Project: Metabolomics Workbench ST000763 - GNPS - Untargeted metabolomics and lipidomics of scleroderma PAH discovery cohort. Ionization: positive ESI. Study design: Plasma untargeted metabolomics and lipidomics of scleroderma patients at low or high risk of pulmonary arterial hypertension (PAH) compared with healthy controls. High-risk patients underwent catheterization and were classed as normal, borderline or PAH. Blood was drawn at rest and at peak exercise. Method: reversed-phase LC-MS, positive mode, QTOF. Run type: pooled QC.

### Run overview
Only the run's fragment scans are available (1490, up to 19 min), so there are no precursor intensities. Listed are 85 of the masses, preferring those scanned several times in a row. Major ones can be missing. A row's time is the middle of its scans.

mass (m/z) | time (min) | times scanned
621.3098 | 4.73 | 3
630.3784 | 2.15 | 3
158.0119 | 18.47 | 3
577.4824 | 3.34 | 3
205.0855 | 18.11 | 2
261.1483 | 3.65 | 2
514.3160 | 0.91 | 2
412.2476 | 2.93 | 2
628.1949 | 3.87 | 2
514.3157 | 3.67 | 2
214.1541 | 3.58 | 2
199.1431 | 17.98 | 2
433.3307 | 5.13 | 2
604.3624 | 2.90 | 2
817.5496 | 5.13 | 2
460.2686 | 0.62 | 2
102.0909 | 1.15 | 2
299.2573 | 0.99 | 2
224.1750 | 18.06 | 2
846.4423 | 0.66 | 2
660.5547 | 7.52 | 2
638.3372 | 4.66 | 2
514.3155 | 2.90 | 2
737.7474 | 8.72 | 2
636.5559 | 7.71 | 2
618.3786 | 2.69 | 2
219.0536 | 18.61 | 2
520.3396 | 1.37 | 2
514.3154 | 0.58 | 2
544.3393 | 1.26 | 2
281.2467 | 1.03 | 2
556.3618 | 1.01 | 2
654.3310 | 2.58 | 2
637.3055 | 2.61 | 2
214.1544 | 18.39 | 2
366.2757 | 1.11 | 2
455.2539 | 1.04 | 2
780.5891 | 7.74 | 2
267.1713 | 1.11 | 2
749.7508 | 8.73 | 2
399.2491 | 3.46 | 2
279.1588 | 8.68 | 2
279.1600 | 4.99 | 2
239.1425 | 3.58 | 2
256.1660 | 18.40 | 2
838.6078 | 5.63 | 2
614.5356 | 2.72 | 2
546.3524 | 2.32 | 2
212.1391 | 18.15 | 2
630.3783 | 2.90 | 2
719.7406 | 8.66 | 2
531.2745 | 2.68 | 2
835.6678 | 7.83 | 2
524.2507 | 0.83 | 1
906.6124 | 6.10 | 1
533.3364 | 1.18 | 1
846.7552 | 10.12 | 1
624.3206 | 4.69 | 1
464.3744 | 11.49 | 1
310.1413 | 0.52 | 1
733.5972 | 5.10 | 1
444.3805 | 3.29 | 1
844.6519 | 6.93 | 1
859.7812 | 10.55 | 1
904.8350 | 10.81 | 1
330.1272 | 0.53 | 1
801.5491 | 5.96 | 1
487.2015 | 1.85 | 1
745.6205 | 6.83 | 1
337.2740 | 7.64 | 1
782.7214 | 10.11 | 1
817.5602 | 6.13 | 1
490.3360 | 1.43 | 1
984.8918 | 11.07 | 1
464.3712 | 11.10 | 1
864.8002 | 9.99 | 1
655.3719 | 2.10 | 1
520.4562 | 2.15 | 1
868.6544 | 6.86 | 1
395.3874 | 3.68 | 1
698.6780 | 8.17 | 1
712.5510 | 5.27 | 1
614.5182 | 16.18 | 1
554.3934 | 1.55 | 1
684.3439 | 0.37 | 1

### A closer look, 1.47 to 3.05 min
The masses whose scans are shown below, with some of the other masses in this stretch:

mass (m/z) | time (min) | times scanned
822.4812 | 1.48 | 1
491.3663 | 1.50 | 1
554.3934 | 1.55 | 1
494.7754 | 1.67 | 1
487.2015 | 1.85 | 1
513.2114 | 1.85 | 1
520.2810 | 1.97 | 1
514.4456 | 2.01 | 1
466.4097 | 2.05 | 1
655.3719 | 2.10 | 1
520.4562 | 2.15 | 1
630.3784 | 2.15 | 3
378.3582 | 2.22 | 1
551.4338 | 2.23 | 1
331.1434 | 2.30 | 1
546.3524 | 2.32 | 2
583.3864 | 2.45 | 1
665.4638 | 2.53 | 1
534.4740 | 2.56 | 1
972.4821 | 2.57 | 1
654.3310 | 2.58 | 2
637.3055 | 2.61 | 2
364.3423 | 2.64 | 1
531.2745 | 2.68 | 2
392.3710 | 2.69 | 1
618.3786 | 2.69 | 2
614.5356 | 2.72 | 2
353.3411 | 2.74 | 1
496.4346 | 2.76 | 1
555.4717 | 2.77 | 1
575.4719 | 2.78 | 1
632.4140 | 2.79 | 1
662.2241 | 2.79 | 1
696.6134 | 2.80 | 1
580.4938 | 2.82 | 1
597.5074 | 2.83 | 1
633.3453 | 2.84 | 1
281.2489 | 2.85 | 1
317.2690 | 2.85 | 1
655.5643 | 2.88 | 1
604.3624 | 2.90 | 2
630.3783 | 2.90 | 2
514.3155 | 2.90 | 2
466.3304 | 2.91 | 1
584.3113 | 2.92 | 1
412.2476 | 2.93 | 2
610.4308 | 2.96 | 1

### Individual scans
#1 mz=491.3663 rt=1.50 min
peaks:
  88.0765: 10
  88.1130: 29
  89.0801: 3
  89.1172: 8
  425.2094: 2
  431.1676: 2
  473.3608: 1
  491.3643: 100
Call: Small ions: 88.1130 C5H14N+, 88.0765 C4H10NO+. No formula scored well. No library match.

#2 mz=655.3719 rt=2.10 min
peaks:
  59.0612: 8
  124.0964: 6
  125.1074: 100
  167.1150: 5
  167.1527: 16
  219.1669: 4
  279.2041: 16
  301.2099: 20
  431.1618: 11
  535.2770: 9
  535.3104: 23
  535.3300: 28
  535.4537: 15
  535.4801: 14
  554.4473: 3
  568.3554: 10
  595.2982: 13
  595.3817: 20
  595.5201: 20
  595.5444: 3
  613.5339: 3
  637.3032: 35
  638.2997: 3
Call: Small ions: 125.1074 C7H13N2+, 59.0612 C2H7N2+. No formula scored well. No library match.

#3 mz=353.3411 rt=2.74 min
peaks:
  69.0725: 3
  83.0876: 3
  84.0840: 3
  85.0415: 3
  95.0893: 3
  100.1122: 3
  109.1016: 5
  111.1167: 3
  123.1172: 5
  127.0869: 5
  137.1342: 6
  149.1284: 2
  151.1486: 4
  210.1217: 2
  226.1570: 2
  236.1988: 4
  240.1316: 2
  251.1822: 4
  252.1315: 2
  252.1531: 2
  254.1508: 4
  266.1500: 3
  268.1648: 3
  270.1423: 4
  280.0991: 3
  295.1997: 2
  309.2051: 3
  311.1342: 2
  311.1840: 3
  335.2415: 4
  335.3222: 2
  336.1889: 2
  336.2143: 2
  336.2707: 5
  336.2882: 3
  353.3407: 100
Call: Best ion formula, uncertain: C23H45O2+. This scan alone may not settle the call.

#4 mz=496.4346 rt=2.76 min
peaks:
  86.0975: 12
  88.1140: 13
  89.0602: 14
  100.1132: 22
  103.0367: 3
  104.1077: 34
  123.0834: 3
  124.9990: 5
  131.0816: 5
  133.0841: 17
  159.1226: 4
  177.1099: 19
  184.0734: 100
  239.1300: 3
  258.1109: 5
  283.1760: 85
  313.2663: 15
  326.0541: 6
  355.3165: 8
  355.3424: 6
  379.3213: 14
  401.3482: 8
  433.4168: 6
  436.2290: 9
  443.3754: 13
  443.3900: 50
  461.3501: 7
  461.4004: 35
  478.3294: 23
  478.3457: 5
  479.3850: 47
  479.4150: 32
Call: Small ions: 104.1077 C5H14NO+, 100.1132 C6H14N+, 89.0602 C4H9O2+, 86.0975 C5H12N+. No formula scored well. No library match.

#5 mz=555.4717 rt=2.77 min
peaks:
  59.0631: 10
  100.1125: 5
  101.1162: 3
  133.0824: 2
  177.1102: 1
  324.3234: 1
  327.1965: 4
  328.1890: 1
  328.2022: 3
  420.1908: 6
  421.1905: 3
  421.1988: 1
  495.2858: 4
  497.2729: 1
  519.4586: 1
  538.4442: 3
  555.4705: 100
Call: Precursor loses NH3 to 538.4442. Small ions: 100.1125 C6H14N+. No formula scored well. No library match.

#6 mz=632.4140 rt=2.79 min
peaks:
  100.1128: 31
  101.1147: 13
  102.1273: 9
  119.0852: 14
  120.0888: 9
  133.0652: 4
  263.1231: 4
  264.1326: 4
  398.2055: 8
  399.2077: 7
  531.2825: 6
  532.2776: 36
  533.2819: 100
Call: Small ions: 119.0852 C9H11+, 102.1273 C6H16N+, 100.1128 C6H14N+. No formula scored well. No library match.

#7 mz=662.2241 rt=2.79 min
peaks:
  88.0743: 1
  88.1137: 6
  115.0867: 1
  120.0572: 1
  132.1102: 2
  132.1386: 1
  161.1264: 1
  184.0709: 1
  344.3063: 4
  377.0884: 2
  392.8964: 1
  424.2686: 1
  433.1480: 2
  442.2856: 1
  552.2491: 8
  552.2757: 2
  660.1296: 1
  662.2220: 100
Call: Small ions: 132.1386 C7H18NO+, 115.0867 C5H11N2O+. No formula scored well. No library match.

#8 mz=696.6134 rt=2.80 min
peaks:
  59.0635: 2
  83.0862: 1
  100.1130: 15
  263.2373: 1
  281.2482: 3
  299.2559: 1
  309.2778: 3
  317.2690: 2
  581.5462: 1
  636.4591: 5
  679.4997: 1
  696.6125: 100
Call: Small ions: 100.1130 C6H14N+, 83.0862 C6H11+. No formula scored well. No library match.

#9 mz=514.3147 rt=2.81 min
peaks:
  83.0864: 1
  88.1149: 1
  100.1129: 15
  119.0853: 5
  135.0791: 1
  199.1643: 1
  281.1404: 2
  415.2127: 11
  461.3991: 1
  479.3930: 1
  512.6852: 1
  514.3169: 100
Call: Small ions: 119.0853 C9H11+, 100.1129 C6H14N+, 83.0864 C6H11+. Formula candidates: C30H44NO6+ 0.19; C28H45NNaO6+ 0.10. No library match.

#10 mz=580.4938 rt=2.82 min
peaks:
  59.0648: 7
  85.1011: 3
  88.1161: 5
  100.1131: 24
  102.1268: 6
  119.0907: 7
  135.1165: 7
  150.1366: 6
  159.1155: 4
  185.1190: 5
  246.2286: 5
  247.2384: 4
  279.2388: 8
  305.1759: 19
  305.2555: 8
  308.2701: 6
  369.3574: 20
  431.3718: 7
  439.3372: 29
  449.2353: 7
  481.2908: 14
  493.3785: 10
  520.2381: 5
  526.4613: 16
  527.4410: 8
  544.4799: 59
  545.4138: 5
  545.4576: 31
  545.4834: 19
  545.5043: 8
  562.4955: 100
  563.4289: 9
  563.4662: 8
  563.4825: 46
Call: Best ion formula, uncertain: C35H66NO5+.

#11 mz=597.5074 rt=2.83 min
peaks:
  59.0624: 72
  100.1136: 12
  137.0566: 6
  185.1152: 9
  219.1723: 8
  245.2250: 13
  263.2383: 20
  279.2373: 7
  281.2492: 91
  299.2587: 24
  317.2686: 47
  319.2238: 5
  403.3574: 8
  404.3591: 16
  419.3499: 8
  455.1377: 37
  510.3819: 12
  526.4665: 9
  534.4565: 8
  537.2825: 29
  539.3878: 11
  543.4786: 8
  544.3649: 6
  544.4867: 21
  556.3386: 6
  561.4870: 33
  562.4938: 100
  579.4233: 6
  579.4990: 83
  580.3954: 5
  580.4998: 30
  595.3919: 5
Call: Best ion formula, uncertain: C36H69O6+. This ion alone may not settle the call. Confidence 0.51.
Assigned peaks: 245.2250 = C18H29+; 263.2383 = C18H31O+; 281.2492 = C18H33O2+; 299.2587 = C18H35O3+; 317.2686 = C18H37O4+; 543.4786 = C36H63O3+ loss of 3 H2O; 544.4867 = C36H64O3+•; 561.4870 = C36H65O4+ loss of 2 H2O; 562.4938 = C36H66O4+•; 579.4990 = C36H67O5+ loss of H2O

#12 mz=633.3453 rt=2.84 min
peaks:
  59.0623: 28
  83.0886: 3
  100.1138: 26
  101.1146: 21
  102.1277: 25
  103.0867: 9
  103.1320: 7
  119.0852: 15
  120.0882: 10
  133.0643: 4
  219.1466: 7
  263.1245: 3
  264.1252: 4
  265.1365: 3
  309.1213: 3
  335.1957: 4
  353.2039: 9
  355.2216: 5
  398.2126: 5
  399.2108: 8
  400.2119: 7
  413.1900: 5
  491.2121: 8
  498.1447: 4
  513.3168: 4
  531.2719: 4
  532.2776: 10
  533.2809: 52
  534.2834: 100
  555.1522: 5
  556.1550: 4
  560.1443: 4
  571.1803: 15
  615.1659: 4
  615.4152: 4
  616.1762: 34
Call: Small ions: 119.0852 C9H11+, 103.0867 C4H11N2O+, 102.1277 C6H16N+. No formula scored well. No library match.

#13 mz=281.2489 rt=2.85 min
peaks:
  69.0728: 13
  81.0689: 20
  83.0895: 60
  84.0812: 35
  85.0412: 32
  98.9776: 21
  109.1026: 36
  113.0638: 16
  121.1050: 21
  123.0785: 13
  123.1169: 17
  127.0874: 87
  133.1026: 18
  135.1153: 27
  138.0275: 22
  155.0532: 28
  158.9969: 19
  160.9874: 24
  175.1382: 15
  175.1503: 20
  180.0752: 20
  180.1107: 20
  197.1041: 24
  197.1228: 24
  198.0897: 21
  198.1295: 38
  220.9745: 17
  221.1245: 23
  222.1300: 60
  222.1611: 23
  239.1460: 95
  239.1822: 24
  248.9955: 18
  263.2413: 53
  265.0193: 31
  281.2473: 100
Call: Small ions: 123.1169 C9H15+. No formula scored well. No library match.

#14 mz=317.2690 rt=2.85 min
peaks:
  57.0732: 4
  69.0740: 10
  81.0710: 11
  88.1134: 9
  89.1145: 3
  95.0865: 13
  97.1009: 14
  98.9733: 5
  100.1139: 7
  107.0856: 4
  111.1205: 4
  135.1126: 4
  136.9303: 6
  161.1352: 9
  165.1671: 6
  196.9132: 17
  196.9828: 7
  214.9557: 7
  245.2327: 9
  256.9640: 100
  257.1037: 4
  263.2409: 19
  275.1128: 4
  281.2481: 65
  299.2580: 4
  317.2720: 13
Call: Ion C18H37O4+, likely [M+H]+ of C18H36O4; structure open.

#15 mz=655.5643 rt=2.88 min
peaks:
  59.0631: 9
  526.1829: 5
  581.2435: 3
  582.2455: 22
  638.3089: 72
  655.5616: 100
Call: Best ion formula, uncertain: C38H75N2O6+. This ion alone may not settle the call.

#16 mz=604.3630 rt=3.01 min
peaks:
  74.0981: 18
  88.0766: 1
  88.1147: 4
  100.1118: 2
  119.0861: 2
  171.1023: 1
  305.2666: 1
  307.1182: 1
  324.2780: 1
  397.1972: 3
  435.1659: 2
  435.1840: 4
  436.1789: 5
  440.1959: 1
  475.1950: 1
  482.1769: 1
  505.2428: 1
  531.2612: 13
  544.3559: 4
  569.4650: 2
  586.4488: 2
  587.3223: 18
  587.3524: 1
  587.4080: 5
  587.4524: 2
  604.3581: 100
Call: Small ions: 119.0861 C9H11+, 100.1118 C6H14N+, 88.0766 C4H10NO+. No formula scored well. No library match.

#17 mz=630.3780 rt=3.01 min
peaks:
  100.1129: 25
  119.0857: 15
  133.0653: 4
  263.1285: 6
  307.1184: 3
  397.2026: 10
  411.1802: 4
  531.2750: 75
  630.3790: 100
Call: Small ions: 119.0857 C9H11+, 100.1129 C6H14N+. Formula candidates: C32H57NO9P+ 0.20; C39H52NO6+ 0.16. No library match.

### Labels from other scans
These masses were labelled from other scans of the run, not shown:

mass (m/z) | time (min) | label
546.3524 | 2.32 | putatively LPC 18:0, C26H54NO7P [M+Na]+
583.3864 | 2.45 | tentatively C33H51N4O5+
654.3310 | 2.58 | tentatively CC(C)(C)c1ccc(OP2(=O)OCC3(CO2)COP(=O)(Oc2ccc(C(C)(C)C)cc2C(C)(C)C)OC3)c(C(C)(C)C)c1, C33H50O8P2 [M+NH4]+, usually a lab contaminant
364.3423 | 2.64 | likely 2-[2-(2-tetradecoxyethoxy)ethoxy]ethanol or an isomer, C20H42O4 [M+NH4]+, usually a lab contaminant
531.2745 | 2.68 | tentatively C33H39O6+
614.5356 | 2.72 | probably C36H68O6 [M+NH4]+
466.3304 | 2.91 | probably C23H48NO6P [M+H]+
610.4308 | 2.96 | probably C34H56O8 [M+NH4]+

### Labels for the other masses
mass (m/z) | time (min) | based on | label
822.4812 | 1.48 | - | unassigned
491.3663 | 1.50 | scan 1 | unassigned
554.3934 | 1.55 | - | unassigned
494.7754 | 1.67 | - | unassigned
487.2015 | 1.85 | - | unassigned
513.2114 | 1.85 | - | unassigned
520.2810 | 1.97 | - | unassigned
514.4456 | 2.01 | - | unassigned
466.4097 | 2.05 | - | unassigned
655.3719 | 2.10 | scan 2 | unassigned
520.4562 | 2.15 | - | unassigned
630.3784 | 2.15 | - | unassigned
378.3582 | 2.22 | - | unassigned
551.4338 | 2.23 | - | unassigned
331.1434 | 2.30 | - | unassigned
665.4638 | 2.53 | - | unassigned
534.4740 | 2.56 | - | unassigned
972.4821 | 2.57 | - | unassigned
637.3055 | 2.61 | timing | probably [M+H]+ of the molecule that gives 654.3310 (C33H50O8P2), usually a lab contaminant
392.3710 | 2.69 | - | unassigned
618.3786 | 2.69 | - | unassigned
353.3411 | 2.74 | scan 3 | tentatively C23H45O2+
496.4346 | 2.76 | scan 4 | unassigned
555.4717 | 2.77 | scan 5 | unassigned
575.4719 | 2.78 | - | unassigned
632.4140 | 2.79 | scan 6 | unassigned
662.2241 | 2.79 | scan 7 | unassigned
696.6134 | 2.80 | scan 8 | unassigned
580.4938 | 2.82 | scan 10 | tentatively C35H66NO5+
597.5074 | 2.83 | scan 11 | tentatively C36H69O6+
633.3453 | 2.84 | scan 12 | unassigned
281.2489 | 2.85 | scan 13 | unassigned
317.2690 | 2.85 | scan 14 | probably C18H36O4 [M+H]+
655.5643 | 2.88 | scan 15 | tentatively C38H75N2O6+
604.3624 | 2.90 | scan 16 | unassigned
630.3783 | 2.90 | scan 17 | unassigned
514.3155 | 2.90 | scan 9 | unassigned
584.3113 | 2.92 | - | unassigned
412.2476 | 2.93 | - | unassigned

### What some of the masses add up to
- At 2.58 min, 2 masses probably come from one molecule, tentatively CC(C)(C)c1ccc(OP2(=O)OCC3(CO2)COP(=O)(Oc2ccc(C(C)(C)C)cc2C(C)(C)C)OC3)c(C(C)(C)C)c1 (C33H50O8P2), usually a lab contaminant: 654.3310 [M+NH4]+ and 637.3055 [M+H]+.